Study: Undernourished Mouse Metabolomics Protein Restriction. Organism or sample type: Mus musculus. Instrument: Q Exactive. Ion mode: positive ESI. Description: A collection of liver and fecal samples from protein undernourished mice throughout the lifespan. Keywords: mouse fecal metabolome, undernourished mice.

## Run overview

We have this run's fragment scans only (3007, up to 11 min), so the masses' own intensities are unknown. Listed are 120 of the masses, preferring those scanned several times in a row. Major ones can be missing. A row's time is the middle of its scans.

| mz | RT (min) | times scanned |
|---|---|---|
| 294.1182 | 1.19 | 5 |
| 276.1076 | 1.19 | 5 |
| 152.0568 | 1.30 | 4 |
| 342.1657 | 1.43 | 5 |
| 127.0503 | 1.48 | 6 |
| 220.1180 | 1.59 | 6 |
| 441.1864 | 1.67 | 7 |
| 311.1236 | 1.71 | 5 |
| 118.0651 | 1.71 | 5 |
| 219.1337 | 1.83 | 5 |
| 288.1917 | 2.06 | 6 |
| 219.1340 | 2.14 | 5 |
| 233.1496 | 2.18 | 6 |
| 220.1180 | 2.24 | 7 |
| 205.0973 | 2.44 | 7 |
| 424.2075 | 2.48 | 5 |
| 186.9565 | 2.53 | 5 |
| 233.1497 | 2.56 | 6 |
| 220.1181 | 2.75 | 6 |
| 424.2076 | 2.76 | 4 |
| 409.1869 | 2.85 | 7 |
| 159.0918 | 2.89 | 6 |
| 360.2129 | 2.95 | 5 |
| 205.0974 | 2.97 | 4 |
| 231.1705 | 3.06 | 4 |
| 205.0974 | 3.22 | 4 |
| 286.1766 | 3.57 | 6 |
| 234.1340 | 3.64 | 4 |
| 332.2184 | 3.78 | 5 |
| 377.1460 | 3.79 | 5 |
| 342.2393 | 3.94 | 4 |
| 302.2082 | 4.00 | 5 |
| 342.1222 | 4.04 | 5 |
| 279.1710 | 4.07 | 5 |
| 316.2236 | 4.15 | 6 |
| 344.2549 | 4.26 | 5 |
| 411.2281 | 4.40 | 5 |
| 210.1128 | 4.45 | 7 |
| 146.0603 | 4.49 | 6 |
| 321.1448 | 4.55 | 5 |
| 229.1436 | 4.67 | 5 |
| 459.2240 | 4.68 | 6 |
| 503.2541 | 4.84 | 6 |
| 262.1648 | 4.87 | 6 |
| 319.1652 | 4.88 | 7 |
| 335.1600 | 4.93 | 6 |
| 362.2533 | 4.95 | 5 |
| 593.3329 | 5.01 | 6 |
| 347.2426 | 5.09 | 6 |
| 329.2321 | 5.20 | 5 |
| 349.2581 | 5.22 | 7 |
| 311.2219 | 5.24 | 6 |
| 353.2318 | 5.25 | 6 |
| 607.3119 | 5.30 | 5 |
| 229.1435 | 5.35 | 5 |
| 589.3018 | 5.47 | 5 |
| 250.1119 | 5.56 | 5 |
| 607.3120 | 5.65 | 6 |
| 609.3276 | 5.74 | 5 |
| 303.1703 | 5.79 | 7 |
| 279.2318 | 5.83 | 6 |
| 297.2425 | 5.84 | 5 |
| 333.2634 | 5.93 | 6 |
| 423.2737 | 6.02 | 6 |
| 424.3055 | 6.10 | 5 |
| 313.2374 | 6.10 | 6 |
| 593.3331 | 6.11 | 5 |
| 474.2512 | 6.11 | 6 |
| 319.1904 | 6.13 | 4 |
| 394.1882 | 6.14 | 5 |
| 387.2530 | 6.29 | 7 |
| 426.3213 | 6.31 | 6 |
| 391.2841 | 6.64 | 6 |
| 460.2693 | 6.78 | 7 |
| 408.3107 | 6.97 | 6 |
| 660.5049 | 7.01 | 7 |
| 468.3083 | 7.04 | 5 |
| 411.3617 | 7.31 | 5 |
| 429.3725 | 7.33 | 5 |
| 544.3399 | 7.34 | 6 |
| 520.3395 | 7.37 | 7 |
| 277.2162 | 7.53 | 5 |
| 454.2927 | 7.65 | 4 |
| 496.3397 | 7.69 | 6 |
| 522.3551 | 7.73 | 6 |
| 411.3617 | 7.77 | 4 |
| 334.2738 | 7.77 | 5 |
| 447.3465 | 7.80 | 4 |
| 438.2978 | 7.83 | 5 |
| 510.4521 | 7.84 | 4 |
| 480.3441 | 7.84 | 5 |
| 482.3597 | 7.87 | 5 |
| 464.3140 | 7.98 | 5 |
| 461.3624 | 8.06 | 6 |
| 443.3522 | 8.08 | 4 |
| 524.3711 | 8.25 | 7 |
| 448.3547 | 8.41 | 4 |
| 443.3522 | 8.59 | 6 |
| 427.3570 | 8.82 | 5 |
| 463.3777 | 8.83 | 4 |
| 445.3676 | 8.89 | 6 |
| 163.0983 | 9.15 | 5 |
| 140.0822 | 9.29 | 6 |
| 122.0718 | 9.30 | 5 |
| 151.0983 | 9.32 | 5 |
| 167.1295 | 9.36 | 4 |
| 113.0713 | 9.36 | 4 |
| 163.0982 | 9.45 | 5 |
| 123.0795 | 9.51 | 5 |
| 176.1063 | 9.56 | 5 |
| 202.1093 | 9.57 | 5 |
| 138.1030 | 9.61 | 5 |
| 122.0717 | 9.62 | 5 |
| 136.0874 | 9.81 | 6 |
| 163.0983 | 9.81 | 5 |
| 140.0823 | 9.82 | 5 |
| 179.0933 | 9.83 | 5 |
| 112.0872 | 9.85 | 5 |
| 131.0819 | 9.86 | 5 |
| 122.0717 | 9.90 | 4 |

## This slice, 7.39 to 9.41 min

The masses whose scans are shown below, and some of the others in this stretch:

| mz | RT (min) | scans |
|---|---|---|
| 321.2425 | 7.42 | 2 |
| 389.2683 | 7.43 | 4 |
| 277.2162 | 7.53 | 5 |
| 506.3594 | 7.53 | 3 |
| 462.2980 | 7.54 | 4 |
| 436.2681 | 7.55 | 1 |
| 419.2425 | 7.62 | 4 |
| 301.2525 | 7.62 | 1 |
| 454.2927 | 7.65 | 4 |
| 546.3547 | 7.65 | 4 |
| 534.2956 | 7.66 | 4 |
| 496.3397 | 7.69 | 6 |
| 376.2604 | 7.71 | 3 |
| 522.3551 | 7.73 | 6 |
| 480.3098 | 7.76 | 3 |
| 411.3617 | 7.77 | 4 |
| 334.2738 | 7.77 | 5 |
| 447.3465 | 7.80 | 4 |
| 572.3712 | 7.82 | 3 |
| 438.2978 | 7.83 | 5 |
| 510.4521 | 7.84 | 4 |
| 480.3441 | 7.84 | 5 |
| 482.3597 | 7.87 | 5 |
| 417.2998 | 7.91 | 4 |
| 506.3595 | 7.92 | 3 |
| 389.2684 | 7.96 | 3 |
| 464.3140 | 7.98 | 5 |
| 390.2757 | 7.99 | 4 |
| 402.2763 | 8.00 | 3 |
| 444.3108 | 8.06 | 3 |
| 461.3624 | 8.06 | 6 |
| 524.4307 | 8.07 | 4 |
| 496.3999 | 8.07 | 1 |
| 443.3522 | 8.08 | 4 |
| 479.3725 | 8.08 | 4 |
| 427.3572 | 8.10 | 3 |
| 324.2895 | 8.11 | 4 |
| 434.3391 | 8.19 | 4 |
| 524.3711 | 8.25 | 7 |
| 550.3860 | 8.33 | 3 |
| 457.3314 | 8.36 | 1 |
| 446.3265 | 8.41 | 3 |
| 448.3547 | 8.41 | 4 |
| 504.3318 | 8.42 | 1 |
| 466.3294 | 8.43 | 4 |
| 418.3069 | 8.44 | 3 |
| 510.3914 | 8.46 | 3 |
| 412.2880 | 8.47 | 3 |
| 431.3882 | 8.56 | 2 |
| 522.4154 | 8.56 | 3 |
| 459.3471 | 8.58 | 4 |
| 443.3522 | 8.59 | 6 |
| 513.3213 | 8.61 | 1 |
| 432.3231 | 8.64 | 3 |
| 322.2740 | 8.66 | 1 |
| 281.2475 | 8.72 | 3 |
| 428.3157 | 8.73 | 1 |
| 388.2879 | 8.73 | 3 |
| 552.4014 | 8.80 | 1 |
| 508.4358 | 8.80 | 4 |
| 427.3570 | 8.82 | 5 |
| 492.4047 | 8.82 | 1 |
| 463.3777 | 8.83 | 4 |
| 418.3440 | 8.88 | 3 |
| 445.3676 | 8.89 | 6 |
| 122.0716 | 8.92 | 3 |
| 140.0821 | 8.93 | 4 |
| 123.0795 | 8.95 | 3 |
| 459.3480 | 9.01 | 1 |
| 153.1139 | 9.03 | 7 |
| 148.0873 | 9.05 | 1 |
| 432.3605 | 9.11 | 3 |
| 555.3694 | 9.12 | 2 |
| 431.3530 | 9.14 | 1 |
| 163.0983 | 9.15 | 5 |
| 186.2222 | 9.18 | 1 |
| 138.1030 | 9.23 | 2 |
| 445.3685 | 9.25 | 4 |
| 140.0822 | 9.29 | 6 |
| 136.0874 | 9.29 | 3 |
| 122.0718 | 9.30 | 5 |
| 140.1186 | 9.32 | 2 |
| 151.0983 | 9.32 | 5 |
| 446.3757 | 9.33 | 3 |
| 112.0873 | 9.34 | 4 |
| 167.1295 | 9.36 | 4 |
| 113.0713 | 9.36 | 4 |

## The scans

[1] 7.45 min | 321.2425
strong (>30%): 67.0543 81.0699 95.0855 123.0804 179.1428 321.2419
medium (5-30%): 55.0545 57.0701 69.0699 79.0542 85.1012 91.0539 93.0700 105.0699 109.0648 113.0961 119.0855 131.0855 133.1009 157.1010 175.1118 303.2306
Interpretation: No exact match. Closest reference: FA 20:4 ([M+H]+ 305.2475), shifted by +15.9949 (+O). That gives C20H32O3 ([M+H]+). Treat the relationship as a lead only.
Peak formulas, by exact mass: 321.2419: C20H33O3+ precursor; 303.2306: C20H31O2+ (loss of H2O); 179.1428: C12H19O+; 175.1118: C12H15O+; 157.1010: C12H13+; 133.1009: C10H13+; 131.0855: C10H11+; 123.0804: C8H11O+; 119.0855: C9H11+; 113.0961: C7H13O+; 109.0648: C7H9O+; 105.0699: C8H9+; 95.0855: C7H11+; 93.0700: C7H9+; 91.0539: C7H7+; 85.1012: C6H13+; 81.0699: C6H9+; 79.0542: C6H7+; 69.0699: C5H9+; 67.0543: C5H7+; 57.0701: C4H9+; 55.0545: C4H7+

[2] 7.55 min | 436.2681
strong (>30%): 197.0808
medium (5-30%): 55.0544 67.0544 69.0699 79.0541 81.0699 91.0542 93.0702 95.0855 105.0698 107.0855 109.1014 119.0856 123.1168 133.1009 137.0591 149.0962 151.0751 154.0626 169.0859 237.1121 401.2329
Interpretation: Ion C24H38NO6+, likely [M+NH4]+ of C24H34O6; structure open. Estimated probability 0.97. Likely class: Prenol lipids.
Peak formulas, by exact mass: 401.2329: C24H33O5+ (loss of H2O + NH3); 237.1121: C13H17O4+; 197.0808: C10H13O4+; 169.0859: C9H13O3+; 151.0751: C9H11O2+; 149.0962: C10H13O+; 137.0591: C8H9O2+; 133.1009: C10H13+; 123.1168: C9H15+; 119.0856: C9H11+; 109.1014: C8H13+; 107.0855: C8H11+; 105.0698: C8H9+; 95.0855: C7H11+; 93.0702: C7H9+; 91.0542: C7H7+; 81.0699: C6H9+; 79.0541: C6H7+; 69.0699: C5H9+; 67.0544: C5H7+; 55.0544: C4H7+

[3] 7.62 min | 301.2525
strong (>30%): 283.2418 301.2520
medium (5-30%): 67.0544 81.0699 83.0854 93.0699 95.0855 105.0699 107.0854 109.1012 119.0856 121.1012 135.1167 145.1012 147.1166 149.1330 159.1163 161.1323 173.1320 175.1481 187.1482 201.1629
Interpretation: Ion formula C21H33O+; adduct and structure open. Estimated probability 1.00. Likely class: Steroids and steroid derivatives.
Peak formulas, by exact mass: 301.2520: C21H33O+ precursor; 283.2418: C21H31+ (loss of H2O); 201.1629: C15H21+; 187.1482: C14H19+; 175.1481: C13H19+; 173.1320: C13H17+; 161.1323: C12H17+; 159.1163: C12H15+; 149.1330: C11H17+; 147.1166: C11H15+; 145.1012: C11H13+; 135.1167: C10H15+; 121.1012: C9H13+; 119.0856: C9H11+; 109.1012: C8H13+; 107.0854: C8H11+; 105.0699: C8H9+; 95.0855: C7H11+; 93.0699: C7H9+; 83.0854: C6H11+; 81.0699: C6H9+; 67.0544: C5H7+

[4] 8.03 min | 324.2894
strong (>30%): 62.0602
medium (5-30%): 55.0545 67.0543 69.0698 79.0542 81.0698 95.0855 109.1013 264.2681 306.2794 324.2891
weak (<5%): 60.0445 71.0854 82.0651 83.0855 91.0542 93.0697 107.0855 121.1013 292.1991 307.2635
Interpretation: Lipid NAE 18:2 (C20H37NO2, [M+H]+); chains and positions are not fixed. Estimated probability 0.96.
Peak formulas, by exact mass: 324.2891: C20H38NO2+ precursor; 306.2794: C20H36NO+ (loss of H2O); 264.2681: C18H34N+ (loss of C2H4O2); 109.1013: C8H13+; 95.0855: C7H11+; 93.0697: C7H9+; 82.0651: C5H8N+; 81.0698: C6H9+; 79.0542: C6H7+; 69.0698: C5H9+; 67.0543: C5H7+; 62.0602: C2H8NO+; 55.0545: C4H7+

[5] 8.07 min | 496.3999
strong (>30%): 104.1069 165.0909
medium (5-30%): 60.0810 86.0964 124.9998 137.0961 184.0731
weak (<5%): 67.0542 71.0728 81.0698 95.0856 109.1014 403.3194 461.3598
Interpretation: Ion formula C29H54NO5+; adduct and structure open. Estimated probability 0.98. Likely class: Prenol lipids.
Peak formulas, by exact mass: 165.0909: C10H13O2+; 137.0961: C9H13O+

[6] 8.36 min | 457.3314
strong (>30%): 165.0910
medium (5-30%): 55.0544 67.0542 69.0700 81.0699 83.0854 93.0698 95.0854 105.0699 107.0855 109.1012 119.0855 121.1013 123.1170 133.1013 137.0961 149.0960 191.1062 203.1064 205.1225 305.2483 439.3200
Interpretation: Ion formula C29H45O4+; adduct and structure open. Estimated probability 1.00. Likely class: Prenol lipids.
Peak formulas, by exact mass: 439.3200: C29H43O3+ (loss of H2O); 305.2483: C20H33O2+; 205.1225: C13H17O2+; 203.1064: C13H15O2+; 191.1062: C12H15O2+; 165.0910: C10H13O2+; 149.0960: C10H13O+; 137.0961: C9H13O+; 133.1013: C10H13+; 123.1170: C9H15+; 121.1013: C9H13+; 119.0855: C9H11+; 109.1012: C8H13+; 107.0855: C8H11+; 105.0699: C8H9+; 95.0854: C7H11+; 93.0698: C7H9+; 83.0854: C6H11+; 81.0699: C6H9+; 69.0700: C5H9+; 67.0542: C5H7+; 55.0544: C4H7+

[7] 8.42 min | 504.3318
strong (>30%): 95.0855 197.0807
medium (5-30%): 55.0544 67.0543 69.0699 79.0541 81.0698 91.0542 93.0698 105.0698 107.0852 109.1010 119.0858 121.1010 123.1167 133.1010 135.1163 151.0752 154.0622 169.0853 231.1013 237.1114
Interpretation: Ion formula C29H46NO6+; adduct and structure open. Estimated probability 0.92.
Peak formulas, by exact mass: 237.1114: C13H17O4+; 231.1013: C14H15O3+; 197.0807: C10H13O4+; 169.0853: C9H13O3+; 151.0752: C9H11O2+; 135.1163: C10H15+; 133.1010: C10H13+; 123.1167: C9H15+; 121.1010: C9H13+; 119.0858: C9H11+; 109.1010: C8H13+; 107.0852: C8H11+; 105.0698: C8H9+; 95.0855: C7H11+; 93.0698: C7H9+; 91.0542: C7H7+; 81.0698: C6H9+; 79.0541: C6H7+; 69.0699: C5H9+; 67.0543: C5H7+; 55.0544: C4H7+

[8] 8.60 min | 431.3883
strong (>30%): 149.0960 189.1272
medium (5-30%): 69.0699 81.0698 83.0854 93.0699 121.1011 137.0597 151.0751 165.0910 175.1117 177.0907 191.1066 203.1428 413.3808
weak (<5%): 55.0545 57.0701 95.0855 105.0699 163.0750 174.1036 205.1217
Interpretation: Ion formula C29H51O2+; adduct and structure open. Estimated probability 0.96.
Peak formulas, by exact mass: 205.1217: C13H17O2+; 203.1428: C14H19O+; 191.1066: C12H15O2+; 189.1272: C13H17O+; 177.0907: C11H13O2+; 175.1117: C12H15O+; 165.0910: C10H13O2+; 151.0751: C9H11O2+; 149.0960: C10H13O+; 137.0597: C8H9O2+; 121.1011: C9H13+; 105.0699: C8H9+; 95.0855: C7H11+; 93.0699: C7H9+; 83.0854: C6H11+; 81.0698: C6H9+; 69.0699: C5H9+

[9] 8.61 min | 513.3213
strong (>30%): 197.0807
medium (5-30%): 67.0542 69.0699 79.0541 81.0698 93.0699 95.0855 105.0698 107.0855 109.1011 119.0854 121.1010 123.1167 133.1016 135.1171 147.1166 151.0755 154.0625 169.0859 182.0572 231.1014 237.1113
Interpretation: Ion formula probably C31H45O6+. Estimated probability 0.69.
Peak formulas, by exact mass: 237.1113: C13H17O4+; 231.1014: C14H15O3+; 197.0807: C10H13O4+; 169.0859: C9H13O3+; 151.0755: C9H11O2+; 147.1166: C11H15+; 135.1171: C10H15+; 133.1016: C10H13+; 123.1167: C9H15+; 121.1010: C9H13+; 119.0854: C9H11+; 109.1011: C8H13+; 107.0855: C8H11+; 105.0698: C8H9+; 95.0855: C7H11+; 93.0699: C7H9+; 81.0698: C6H9+; 79.0541: C6H7+; 69.0699: C5H9+; 67.0542: C5H7+

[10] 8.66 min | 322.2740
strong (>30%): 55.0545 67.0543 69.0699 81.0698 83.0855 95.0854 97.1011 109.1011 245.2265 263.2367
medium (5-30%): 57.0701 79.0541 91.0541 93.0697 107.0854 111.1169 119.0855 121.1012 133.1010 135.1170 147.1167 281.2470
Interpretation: Ion formula C20H36NO2+; adduct and structure open. Estimated probability 0.97.
Peak formulas, by exact mass: 281.2470: C18H33O2+ (loss of C2H3N); 263.2367: C18H31O+ (loss of C2H5NO); 245.2265: C18H29+ (loss of C2H7NO2); 147.1167: C11H15+; 135.1170: C10H15+; 133.1010: C10H13+; 121.1012: C9H13+; 119.0855: C9H11+; 111.1169: C8H15+; 109.1011: C8H13+; 107.0854: C8H11+; 97.1011: C7H13+; 95.0854: C7H11+; 93.0697: C7H9+; 91.0541: C7H7+; 83.0855: C6H11+; 81.0698: C6H9+; 79.0541: C6H7+; 69.0699: C5H9+; 67.0543: C5H7+; 57.0701: C4H9+; 55.0545: C4H7+

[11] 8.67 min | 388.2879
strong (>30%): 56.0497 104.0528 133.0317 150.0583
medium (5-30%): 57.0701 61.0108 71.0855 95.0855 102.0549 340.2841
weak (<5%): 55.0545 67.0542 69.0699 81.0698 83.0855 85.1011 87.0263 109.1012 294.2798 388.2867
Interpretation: [M+H]+, C21H41NO3S, CCCCCCCCCCCCCCCC(=O)NC(CCSC)C(=O)O, Met-C16:0 [level 2] Chain isomers are possible.
Peak formulas, by exact mass: 388.2867: C21H42NO3S+ precursor; 340.2841: C20H38NO3+ (loss of CH4S); 294.2798: C19H36NO+ (loss of C2H6O2S); 150.0583: C5H12NO2S+; 133.0317: C5H9O2S+; 109.1012: C8H13+; 104.0528: C4H10NS+; 102.0549: C4H8NO2+; 95.0855: C7H11+; 87.0263: C4H7S+; 85.1011: C6H13+; 83.0855: C6H11+; 81.0698: C6H9+; 71.0855: C5H11+; 69.0699: C5H9+; 67.0542: C5H7+; 61.0108: C2H5S+; 57.0701: C4H9+; 56.0497: C3H6N+; 55.0545: C4H7+

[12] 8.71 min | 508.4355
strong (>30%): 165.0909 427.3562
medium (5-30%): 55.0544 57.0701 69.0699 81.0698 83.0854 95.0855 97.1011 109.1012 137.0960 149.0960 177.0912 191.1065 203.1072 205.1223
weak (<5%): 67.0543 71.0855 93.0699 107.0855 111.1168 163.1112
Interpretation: Ion formula C31H58NO4+; adduct and structure open. Estimated probability 1.00. Likely class: Prenol lipids.
Peak formulas, by exact mass: 427.3562: C29H47O2+; 205.1223: C13H17O2+; 203.1072: C13H15O2+; 191.1065: C12H15O2+; 177.0912: C11H13O2+; 165.0909: C10H13O2+; 163.1112: C11H15O+; 149.0960: C10H13O+; 137.0960: C9H13O+; 111.1168: C8H15+; 109.1012: C8H13+; 107.0855: C8H11+; 97.1011: C7H13+; 95.0855: C7H11+; 83.0854: C6H11+; 81.0698: C6H9+; 71.0855: C5H11+; 69.0699: C5H9+; 57.0701: C4H9+; 55.0544: C4H7+

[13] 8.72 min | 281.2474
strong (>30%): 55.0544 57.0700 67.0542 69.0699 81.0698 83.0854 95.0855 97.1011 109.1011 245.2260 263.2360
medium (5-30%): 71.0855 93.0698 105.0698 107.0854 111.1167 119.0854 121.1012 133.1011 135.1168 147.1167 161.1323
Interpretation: Ion formula C18H33O2+; adduct and structure open. Estimated probability 1.00. Likely class: Fatty Acyls.
Peak formulas, by exact mass: 263.2360: C18H31O+ (loss of H2O); 245.2260: C18H29+ (loss of 2 H2O); 147.1167: C11H15+; 135.1168: C10H15+; 133.1011: C10H13+; 121.1012: C9H13+; 119.0854: C9H11+; 111.1167: C8H15+; 109.1011: C8H13+; 107.0854: C8H11+; 105.0698: C8H9+; 97.1011: C7H13+; 95.0855: C7H11+; 93.0698: C7H9+; 83.0854: C6H11+; 81.0698: C6H9+; 71.0855: C5H11+; 69.0699: C5H9+; 67.0542: C5H7+; 57.0700: C4H9+; 55.0544: C4H7+

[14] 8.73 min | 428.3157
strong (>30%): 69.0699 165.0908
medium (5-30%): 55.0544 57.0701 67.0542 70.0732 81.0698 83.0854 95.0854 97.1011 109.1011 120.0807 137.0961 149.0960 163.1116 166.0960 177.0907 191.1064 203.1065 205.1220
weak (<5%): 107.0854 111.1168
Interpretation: C27H41NO3, seen as [M+H]+: FA 18:2 amide of phenylalanine. Class: N-acyl amide.
Peak formulas, by exact mass: 205.1220: C13H17O2+; 203.1065: C13H15O2+; 191.1064: C12H15O2+; 177.0907: C11H13O2+; 165.0908: C10H13O2+; 163.1116: C11H15O+; 149.0960: C10H13O+; 137.0961: C9H13O+; 120.0807: C8H10N+; 109.1011: C8H13+; 107.0854: C8H11+; 97.1011: C7H13+; 95.0854: C7H11+; 83.0854: C6H11+; 81.0698: C6H9+; 69.0699: C5H9+; 67.0542: C5H7+; 57.0701: C4H9+; 55.0544: C4H7+

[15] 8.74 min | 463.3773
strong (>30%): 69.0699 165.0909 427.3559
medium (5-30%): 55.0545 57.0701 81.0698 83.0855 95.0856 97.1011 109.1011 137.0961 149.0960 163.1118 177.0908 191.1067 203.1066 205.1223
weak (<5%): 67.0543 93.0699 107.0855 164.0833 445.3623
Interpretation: Ion formula C29H51O4+; adduct and structure open. Estimated probability 1.00. Likely class: Prenol lipids.
Peak formulas, by exact mass: 427.3559: C29H47O2+ (loss of 2 H2O); 205.1223: C13H17O2+; 203.1066: C13H15O2+; 191.1067: C12H15O2+; 177.0908: C11H13O2+; 165.0909: C10H13O2+; 163.1118: C11H15O+; 149.0960: C10H13O+; 137.0961: C9H13O+; 109.1011: C8H13+; 97.1011: C7H13+; 95.0856: C7H11+; 83.0855: C6H11+; 81.0698: C6H9+; 69.0699: C5H9+; 67.0543: C5H7+; 57.0701: C4H9+; 55.0545: C4H7+

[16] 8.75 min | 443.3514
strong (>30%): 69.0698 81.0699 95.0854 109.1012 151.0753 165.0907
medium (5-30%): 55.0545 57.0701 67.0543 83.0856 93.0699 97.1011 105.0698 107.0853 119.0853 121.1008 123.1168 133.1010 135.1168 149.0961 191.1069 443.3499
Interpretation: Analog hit: ergocalciferol | C=C1CCC(O)CC1=CC=C1CCCC2(C)C1CCC2C(C)C=CC(C)C(C)C | [M+H]+ | delta +46.0055 | +CH2O2. That gives C29H46O3 ([M+H]+). The link is tentative.
Peak formulas, by exact mass: 443.3499: C29H47O3+ precursor; 191.1069: C12H15O2+; 165.0907: C10H13O2+; 151.0753: C9H11O2+; 135.1168: C10H15+; 133.1010: C10H13+; 123.1168: C9H15+; 121.1008: C9H13+; 119.0853: C9H11+; 109.1012: C8H13+; 107.0853: C8H11+; 105.0698: C8H9+; 97.1011: C7H13+; 95.0854: C7H11+; 93.0699: C7H9+; 83.0856: C6H11+; 81.0699: C6H9+; 69.0698: C5H9+; 67.0543: C5H7+; 57.0701: C4H9+; 55.0545: C4H7+

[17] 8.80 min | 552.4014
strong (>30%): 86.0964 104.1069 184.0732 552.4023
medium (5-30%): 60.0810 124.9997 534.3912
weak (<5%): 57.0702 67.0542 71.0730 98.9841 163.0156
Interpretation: Lipid: LPC 20:0 (C28H58NO7P, [M+H]+). Branching and the place of the chain on the backbone are not determined.
Peak formulas, by exact mass: 552.4023: C28H59NO7P+ precursor; 534.3912: C28H57NO6P+ (loss of H2O); 184.0732: C5H15NO4P+; 124.9997: C2H6O4P+; 104.1069: C5H14NO+; 86.0964: C5H12N+; 60.0810: C3H10N+; 57.0702: C4H9+

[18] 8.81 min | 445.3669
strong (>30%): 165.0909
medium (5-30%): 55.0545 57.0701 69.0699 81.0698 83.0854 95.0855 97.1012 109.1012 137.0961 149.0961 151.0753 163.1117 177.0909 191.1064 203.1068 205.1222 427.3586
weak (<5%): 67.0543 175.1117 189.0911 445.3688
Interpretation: Ion formula C29H49O3+; adduct and structure open. Estimated probability 1.00. Likely class: Prenol lipids.
Peak formulas, by exact mass: 445.3688: C29H49O3+ precursor; 427.3586: C29H47O2+ (loss of H2O); 205.1222: C13H17O2+; 203.1068: C13H15O2+; 191.1064: C12H15O2+; 189.0911: C12H13O2+; 177.0909: C11H13O2+; 175.1117: C12H15O+; 165.0909: C10H13O2+; 163.1117: C11H15O+; 151.0753: C9H11O2+; 149.0961: C10H13O+; 137.0961: C9H13O+; 109.1012: C8H13+; 97.1012: C7H13+; 95.0855: C7H11+; 83.0854: C6H11+; 81.0698: C6H9+; 69.0699: C5H9+; 67.0543: C5H7+; 57.0701: C4H9+; 55.0545: C4H7+

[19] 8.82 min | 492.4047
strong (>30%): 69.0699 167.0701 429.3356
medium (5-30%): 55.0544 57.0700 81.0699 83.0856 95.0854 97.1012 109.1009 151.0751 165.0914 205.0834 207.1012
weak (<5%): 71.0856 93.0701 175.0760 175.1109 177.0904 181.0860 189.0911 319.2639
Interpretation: Ion C30H54NO4+, likely [M+NH4]+ of C30H50O4; structure open. Estimated probability 0.76.
Peak formulas, by exact mass: 429.3356: C28H45O3+; 207.1012: C12H15O3+; 177.0904: C11H13O2+; 175.0760: C11H11O2+; 167.0701: C9H11O3+; 165.0914: C10H13O2+; 151.0751: C9H11O2+; 109.1009: C8H13+; 97.1012: C7H13+; 95.0854: C7H11+; 93.0701: C7H9+; 83.0856: C6H11+; 81.0699: C6H9+; 71.0856: C5H11+; 69.0699: C5H9+; 57.0700: C4H9+; 55.0544: C4H7+

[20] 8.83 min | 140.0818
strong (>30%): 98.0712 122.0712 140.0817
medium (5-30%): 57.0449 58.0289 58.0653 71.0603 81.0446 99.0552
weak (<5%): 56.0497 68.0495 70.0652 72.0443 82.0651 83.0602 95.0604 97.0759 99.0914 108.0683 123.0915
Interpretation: Ion formula C6H10N3O+; adduct and structure open. Estimated probability 0.99.
Peak formulas, by exact mass: 140.0817: C6H10N3O+ precursor; 122.0712: C6H8N3+ (loss of H2O); 99.0552: C4H7N2O+ (loss of C2H3N); 98.0712: C4H8N3+ (loss of C2H2O); 97.0759: C5H9N2+ (loss of HNCO); 81.0446: C4H5N2+ (loss of C2H5NO); 71.0603: C3H7N2+ (loss of C3H3NO); 58.0653: C3H8N+ (loss of C3H2N2O); 58.0289: C2H4NO+ (loss of C4H6N2); 57.0449: C2H5N2+ (loss of C4H5NO); 56.0497: C3H6N+ (loss of C3H4N2O)

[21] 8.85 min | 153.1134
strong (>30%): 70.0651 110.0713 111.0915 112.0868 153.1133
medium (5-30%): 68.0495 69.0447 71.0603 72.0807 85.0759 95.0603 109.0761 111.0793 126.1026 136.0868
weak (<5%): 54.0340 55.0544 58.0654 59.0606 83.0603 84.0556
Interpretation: Ion formula C7H13N4+; adduct and structure open. Estimated probability 1.00.
Peak formulas, by exact mass: 153.1133: C7H13N4+ precursor; 136.0868: C7H10N3+ (loss of NH3); 126.1026: C6H12N3+ (loss of HCN); 112.0868: C5H10N3+ (loss of C2H3N); 111.0915: C6H11N2+ (loss of CH2N2); 110.0713: C5H8N3+ (loss of C2H5N); 109.0761: C6H9N2+ (loss of CH4N2); 95.0603: C5H7N2+ (loss of C2H6N2); 85.0759: C4H9N2+ (loss of C3H4N2); 72.0807: C4H10N+ (loss of C3H3N3); 71.0603: C3H7N2+ (loss of C4H6N2); 70.0651: C4H8N+ (loss of C3H5N3); 69.0447: C3H5N2+ (loss of C4H8N2); 68.0495: C4H6N+ (loss of C3H7N3)

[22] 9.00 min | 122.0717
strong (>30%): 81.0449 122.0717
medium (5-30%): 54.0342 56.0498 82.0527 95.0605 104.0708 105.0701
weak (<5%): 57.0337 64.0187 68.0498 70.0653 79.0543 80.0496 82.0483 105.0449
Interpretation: Ion formula C6H8N3+; adduct and structure open. Estimated probability 1.00.
Peak formulas, by exact mass: 122.0717: C6H8N3+ precursor; 105.0449: C6H5N2+ (loss of NH3); 95.0605: C5H7N2+ (loss of HCN); 81.0449: C4H5N2+ (loss of C2H3N); 80.0496: C5H6N+ (loss of CH2N2); 68.0498: C4H6N+ (loss of C2H2N2); 56.0498: C3H6N+ (loss of C3H2N2); 54.0342: C3H4N+ (loss of C3H4N2)

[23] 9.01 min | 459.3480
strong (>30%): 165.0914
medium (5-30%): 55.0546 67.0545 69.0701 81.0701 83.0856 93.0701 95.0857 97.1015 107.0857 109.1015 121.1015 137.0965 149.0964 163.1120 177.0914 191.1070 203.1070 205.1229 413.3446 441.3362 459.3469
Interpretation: Ion C29H47O4+, likely [M+H]+ of C29H46O4; structure open. Estimated probability 0.73. Likely class: Prenol lipids.
Peak formulas, by exact mass: 459.3469: C29H47O4+ precursor; 441.3362: C29H45O3+ (loss of H2O); 205.1229: C13H17O2+; 203.1070: C13H15O2+; 191.1070: C12H15O2+; 177.0914: C11H13O2+; 165.0914: C10H13O2+; 163.1120: C11H15O+; 149.0964: C10H13O+; 137.0965: C9H13O+; 121.1015: C9H13+; 109.1015: C8H13+; 107.0857: C8H11+; 97.1015: C7H13+; 95.0857: C7H11+; 93.0701: C7H9+; 83.0856: C6H11+; 81.0701: C6H9+; 69.0701: C5H9+; 67.0545: C5H7+; 55.0546: C4H7+
Structure candidates for C29H46O4 [M+H]+, most likely first: CC(=CCCC(C)CCCC(C)CCCC1(C)CCc2c(C)c(O)c(C)c(C)c2O1)C(=O)O (in silico) 0.14; Cc1c(C)c2c(c(C=O)c1O)CCC(C)(C(=O)CCC(C)CCCC(C)CCCC(C)C)O2 0.10; other 0.76

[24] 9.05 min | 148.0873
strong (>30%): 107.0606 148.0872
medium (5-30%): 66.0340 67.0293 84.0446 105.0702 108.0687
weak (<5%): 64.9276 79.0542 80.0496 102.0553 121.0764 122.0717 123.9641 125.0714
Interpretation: Ion formula C8H10N3+; adduct and structure open. Estimated probability 1.00.
Peak formulas, by exact mass: 148.0872: C8H10N3+ precursor; 121.0764: C7H9N2+ (loss of HCN); 107.0606: C6H7N2+ (loss of C2H3N); 80.0496: C5H6N+ (loss of C3H4N2); 67.0293: C3H3N2+ (loss of C5H7N); 66.0340: C4H4N+ (loss of C4H6N2)

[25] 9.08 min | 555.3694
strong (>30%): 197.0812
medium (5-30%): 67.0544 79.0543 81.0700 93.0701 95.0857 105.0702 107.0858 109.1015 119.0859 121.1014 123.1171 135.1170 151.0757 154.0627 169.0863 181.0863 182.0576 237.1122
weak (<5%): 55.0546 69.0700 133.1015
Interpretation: Ion formula C34H51O6+; adduct and structure open. Estimated probability 0.94.
Peak formulas, by exact mass: 237.1122: C13H17O4+; 197.0812: C10H13O4+; 181.0863: C10H13O3+; 169.0863: C9H13O3+; 154.0627: C8H10O3+•; 151.0757: C9H11O2+; 135.1170: C10H15+; 133.1015: C10H13+; 123.1171: C9H15+; 121.1014: C9H13+; 119.0859: C9H11+; 109.1015: C8H13+; 107.0858: C8H11+; 105.0702: C8H9+; 95.0857: C7H11+; 93.0701: C7H9+; 81.0700: C6H9+; 79.0543: C6H7+; 69.0700: C5H9+; 67.0544: C5H7+; 55.0546: C4H7+

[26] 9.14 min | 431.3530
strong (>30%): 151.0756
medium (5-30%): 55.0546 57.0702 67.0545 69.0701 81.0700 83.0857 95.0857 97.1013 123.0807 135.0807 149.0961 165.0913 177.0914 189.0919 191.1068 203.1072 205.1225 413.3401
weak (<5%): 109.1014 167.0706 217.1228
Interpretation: Ion formula C28H47O3+; adduct and structure open. Estimated probability 1.00. Likely class: Prenol lipids.
Peak formulas, by exact mass: 413.3401: C28H45O2+ (loss of H2O); 217.1228: C14H17O2+; 205.1225: C13H17O2+; 203.1072: C13H15O2+; 191.1068: C12H15O2+; 177.0914: C11H13O2+; 167.0706: C9H11O3+; 165.0913: C10H13O2+; 151.0756: C9H11O2+; 149.0961: C10H13O+; 135.0807: C9H11O+; 123.0807: C8H11O+; 109.1014: C8H13+; 97.1013: C7H13+; 95.0857: C7H11+; 83.0857: C6H11+; 81.0700: C6H9+; 69.0701: C5H9+; 67.0545: C5H7+; 57.0702: C4H9+; 55.0546: C4H7+

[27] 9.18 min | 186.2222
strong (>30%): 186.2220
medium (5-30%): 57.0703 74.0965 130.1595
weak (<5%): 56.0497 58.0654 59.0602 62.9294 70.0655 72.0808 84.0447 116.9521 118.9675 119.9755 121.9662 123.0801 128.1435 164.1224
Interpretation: Ion formula C12H28N+; adduct and structure open. Estimated probability 1.00. Likely class: Organonitrogen compounds.
Peak formulas, by exact mass: 186.2220: C12H28N+ precursor; 130.1595: C8H20N+ (loss of C4H8); 128.1435: C8H18N+ (loss of C4H10); 74.0965: C4H12N+; 72.0808: C4H10N+; 58.0654: C3H8N+; 57.0703: C4H9+

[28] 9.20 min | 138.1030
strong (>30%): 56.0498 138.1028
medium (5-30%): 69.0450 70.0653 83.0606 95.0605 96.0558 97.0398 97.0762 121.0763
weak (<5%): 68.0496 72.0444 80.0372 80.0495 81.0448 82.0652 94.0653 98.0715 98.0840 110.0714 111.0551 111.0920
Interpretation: Ion formula C7H12N3+; adduct and structure open. Estimated probability 1.00.
Peak formulas, by exact mass: 138.1028: C7H12N3+ precursor; 121.0763: C7H9N2+ (loss of NH3); 111.0920: C6H11N2+ (loss of HCN); 110.0714: C5H8N3+ (loss of C2H4); 97.0762: C5H9N2+ (loss of C2H3N); 96.0558: C4H6N3+ (loss of C3H6); 95.0605: C5H7N2+ (loss of C2H5N); 94.0653: C6H8N+ (loss of CH4N2); 83.0606: C4H7N2+ (loss of C3H5N); 82.0652: C5H8N+ (loss of C2H4N2); 81.0448: C4H5N2+ (loss of C3H7N); 80.0495: C5H6N+ (loss of C2H6N2); 70.0653: C4H8N+ (loss of C3H4N2); 69.0450: C3H5N2+ (loss of C4H7N); 68.0496: C4H6N+ (loss of C3H6N2); 56.0498: C3H6N+ (loss of C4H6N2)

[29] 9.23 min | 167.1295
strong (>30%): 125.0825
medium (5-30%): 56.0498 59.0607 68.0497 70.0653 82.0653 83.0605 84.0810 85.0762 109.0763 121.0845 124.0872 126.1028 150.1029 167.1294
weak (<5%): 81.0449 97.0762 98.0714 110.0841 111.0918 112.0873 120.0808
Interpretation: Ion formula C8H15N4+; adduct and structure open. Estimated probability 0.98.
Peak formulas, by exact mass: 167.1294: C8H15N4+ precursor; 150.1029: C8H12N3+ (loss of NH3); 126.1028: C6H12N3+ (loss of C2H3N); 125.0825: C5H9N4+ (loss of C3H6); 124.0872: C6H10N3+ (loss of C2H5N); 112.0873: C5H10N3+ (loss of C3H5N); 111.0918: C6H11N2+ (loss of C2H4N2); 109.0763: C6H9N2+ (loss of C2H6N2); 85.0762: C4H9N2+ (loss of C4H6N2); 84.0810: C5H10N+ (loss of C3H5N3); 83.0605: C4H7N2+ (loss of C4H8N2); 82.0653: C5H8N+ (loss of C3H7N3); 70.0653: C4H8N+ (loss of C4H7N3); 68.0497: C4H6N+ (loss of C4H9N3); 59.0607: C2H7N2+; 56.0498: C3H6N+

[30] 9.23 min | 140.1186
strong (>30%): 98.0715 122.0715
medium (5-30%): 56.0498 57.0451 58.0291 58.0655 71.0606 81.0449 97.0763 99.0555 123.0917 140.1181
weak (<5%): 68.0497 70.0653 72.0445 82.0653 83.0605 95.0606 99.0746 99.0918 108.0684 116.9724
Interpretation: Ion formula C7H14N3+; adduct and structure open. Estimated probability 1.00.
Peak formulas, by exact mass: 140.1181: C7H14N3+ precursor; 123.0917: C7H11N2+ (loss of NH3); 99.0918: C5H11N2+ (loss of C2H3N); 98.0715: C4H8N3+ (loss of C3H6); 97.0763: C5H9N2+ (loss of C2H5N); 95.0606: C5H7N2+ (loss of C2H7N); 83.0605: C4H7N2+ (loss of C3H7N); 82.0653: C5H8N+ (loss of C2H6N2); 81.0449: C4H5N2+ (loss of C3H9N); 71.0606: C3H7N2+ (loss of C4H7N); 70.0653: C4H8N+ (loss of C3H6N2); 58.0655: C3H8N+ (loss of C4H6N2); 57.0451: C2H5N2+ (loss of C5H9N); 56.0498: C3H6N+ (loss of C4H8N2)

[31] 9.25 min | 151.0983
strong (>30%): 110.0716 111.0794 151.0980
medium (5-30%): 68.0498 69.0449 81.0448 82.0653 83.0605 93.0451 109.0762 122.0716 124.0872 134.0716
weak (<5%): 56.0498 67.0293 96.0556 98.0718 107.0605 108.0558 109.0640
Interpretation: Ion formula C7H11N4+; adduct and structure open. Estimated probability 0.99.
Peak formulas, by exact mass: 151.0980: C7H11N4+ precursor; 134.0716: C7H8N3+ (loss of NH3); 124.0872: C6H10N3+ (loss of HCN); 122.0716: C6H8N3+ (loss of CH3N); 110.0716: C5H8N3+ (loss of C2H3N); 109.0762: C6H9N2+ (loss of CH2N2); 96.0556: C4H6N3+ (loss of C3H5N); 93.0451: C5H5N2+ (loss of C2H6N2); 83.0605: C4H7N2+ (loss of C3H4N2); 82.0653: C5H8N+ (loss of C2H3N3); 81.0448: C4H5N2+ (loss of C3H6N2); 69.0449: C3H5N2+ (loss of C4H6N2); 68.0498: C4H6N+ (loss of C3H5N3)

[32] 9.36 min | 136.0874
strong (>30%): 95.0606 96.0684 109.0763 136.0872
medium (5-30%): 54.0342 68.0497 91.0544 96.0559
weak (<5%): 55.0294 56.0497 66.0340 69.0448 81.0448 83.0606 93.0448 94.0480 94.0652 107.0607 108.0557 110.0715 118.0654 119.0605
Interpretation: Ion formula C7H10N3+; adduct and structure open. Estimated probability 1.00.
Peak formulas, by exact mass: 136.0872: C7H10N3+ precursor; 119.0605: C7H7N2+ (loss of NH3); 109.0763: C6H9N2+ (loss of HCN); 107.0607: C6H7N2+ (loss of CH3N); 96.0559: C4H6N3+ (loss of C3H4); 95.0606: C5H7N2+ (loss of C2H3N); 83.0606: C4H7N2+ (loss of C3H3N); 68.0497: C4H6N+ (loss of C3H4N2); 55.0294: C2H3N2+ (loss of C5H7N); 54.0342: C3H4N+ (loss of C4H6N2)

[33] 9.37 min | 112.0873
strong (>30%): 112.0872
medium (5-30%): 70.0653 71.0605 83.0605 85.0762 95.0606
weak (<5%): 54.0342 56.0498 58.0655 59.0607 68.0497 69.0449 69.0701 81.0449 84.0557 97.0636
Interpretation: Ion formula C5H10N3+; adduct and structure open. Estimated probability 1.00.
Peak formulas, by exact mass: 112.0872: C5H10N3+ precursor; 95.0606: C5H7N2+ (loss of NH3); 85.0762: C4H9N2+ (loss of HCN); 83.0605: C4H7N2+ (loss of CH3N); 81.0449: C4H5N2+ (loss of CH5N); 71.0605: C3H7N2+ (loss of C2H3N); 70.0653: C4H8N+ (loss of CH2N2); 69.0449: C3H5N2+ (loss of C2H5N); 68.0497: C4H6N+ (loss of CH4N2); 59.0607: C2H7N2+ (loss of C3H3N); 56.0498: C3H6N+ (loss of C2H4N2); 54.0342: C3H4N+ (loss of C2H6N2)

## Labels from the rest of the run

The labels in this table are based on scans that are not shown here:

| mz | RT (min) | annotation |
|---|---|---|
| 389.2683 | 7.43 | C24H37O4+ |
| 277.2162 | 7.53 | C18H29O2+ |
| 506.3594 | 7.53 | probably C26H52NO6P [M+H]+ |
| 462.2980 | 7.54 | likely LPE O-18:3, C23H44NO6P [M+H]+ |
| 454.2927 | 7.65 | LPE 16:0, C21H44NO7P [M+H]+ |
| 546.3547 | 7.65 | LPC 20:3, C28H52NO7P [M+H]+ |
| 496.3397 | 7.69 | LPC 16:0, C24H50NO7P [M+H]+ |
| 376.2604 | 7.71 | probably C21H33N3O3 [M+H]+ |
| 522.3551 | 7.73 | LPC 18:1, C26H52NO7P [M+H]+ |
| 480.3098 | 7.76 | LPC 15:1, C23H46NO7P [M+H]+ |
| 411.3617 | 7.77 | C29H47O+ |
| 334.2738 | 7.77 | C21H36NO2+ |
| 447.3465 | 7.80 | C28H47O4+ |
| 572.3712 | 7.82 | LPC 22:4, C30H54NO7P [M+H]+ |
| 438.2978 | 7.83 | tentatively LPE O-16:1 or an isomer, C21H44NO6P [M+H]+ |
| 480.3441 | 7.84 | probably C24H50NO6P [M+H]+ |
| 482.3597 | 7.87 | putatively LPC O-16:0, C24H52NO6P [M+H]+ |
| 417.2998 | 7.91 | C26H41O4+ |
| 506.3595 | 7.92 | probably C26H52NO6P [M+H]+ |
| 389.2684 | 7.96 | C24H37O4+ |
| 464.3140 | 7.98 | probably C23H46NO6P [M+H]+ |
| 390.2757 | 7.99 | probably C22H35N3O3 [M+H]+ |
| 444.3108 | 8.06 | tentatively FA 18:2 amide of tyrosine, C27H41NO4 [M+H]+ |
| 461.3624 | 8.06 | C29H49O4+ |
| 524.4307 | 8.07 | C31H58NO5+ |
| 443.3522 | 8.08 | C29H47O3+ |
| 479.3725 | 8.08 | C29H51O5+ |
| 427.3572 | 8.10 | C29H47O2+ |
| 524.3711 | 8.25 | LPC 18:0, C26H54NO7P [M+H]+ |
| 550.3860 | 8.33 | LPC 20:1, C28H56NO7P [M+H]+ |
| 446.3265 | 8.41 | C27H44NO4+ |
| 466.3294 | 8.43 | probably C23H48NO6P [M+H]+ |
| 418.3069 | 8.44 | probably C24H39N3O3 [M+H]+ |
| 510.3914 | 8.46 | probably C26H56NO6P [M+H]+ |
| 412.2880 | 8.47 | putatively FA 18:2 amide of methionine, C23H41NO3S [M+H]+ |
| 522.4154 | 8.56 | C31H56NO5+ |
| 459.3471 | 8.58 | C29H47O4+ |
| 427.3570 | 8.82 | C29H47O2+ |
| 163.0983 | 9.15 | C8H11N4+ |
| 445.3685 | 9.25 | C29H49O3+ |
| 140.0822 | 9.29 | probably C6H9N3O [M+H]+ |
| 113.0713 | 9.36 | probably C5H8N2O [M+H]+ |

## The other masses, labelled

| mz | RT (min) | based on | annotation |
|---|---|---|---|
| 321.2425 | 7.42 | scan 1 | probably C20H32O3 [M+H]+ |
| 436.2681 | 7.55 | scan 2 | probably C24H34O6 [M+NH4]+ |
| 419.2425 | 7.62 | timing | probably [M+H]+ of the molecule that gives 436.2681 (C24H34O6) |
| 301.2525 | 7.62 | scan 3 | C21H33O+ |
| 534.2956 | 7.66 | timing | probably [M+K]+ of the molecule that gives 496.3397 (LPC 16:0) |
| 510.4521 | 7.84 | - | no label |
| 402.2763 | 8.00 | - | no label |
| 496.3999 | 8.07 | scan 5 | C29H54NO5+ |
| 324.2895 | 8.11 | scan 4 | NAE 18:2, C20H37NO2 [M+H]+ |
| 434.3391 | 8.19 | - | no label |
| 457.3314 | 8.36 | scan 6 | C29H45O4+ |
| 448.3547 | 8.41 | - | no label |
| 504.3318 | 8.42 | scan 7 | C29H46NO6+ |
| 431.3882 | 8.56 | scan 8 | C29H51O2+ |
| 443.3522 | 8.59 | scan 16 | probably C29H46O3 [M+H]+ |
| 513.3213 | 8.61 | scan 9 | tentatively C31H45O6+ |
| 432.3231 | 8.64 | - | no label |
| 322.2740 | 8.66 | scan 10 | C20H36NO2+ |
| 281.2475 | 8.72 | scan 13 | C18H33O2+ |
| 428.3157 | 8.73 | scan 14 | putatively FA 18:2 amide of phenylalanine, C27H41NO3 [M+H]+ |
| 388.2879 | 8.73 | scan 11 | putatively Met-C16:0 or an isomer, C21H41NO3S [M+H]+ |
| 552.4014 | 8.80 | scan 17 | LPC 20:0, C28H58NO7P [M+H]+ |
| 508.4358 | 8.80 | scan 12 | C31H58NO4+ |
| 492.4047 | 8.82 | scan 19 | probably C30H50O4 [M+NH4]+ |
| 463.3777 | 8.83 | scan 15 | C29H51O4+ |
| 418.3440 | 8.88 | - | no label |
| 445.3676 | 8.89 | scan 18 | C29H49O3+ |
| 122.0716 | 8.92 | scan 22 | C6H8N3+ |
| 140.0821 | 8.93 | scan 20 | C6H10N3O+ |
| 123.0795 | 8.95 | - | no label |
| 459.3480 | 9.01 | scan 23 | probably C29H46O4 [M+H]+ |
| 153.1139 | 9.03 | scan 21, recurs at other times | C7H13N4+ (perhaps background, or a peak's tail) |
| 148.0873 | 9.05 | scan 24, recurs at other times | C8H10N3+ (perhaps background, or a peak's tail) |
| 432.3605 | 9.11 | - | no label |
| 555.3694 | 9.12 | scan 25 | C34H51O6+ |
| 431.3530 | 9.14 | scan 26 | C28H47O3+ |
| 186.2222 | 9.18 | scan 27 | C12H28N+ |
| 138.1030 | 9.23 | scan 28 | C7H12N3+ |
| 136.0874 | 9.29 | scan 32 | C7H10N3+ |
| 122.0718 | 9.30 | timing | probably [M+H-H2O]+ of the molecule that gives 140.0822 (C6H9N3O) |
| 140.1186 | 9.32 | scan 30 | C7H14N3+ |
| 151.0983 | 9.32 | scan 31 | C7H11N4+ |
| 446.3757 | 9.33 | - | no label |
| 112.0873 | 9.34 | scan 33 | C5H10N3+ |
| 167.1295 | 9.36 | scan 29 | C8H15N4+ |

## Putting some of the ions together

- At 7.55 min, 2 masses probably come from one molecule, C24H34O6: 436.2681 [M+NH4]+ and 419.2425 [M+H]+.
- At 7.69 min, 2 masses probably come from one molecule, LPC 16:0 (C24H50NO7P): 496.3397 [M+H]+ and 534.2956 [M+K]+.
- At 9.29 min, 2 masses probably come from one molecule, C6H9N3O: 140.0822 [M+H]+ and 122.0718 [M+H-H2O]+.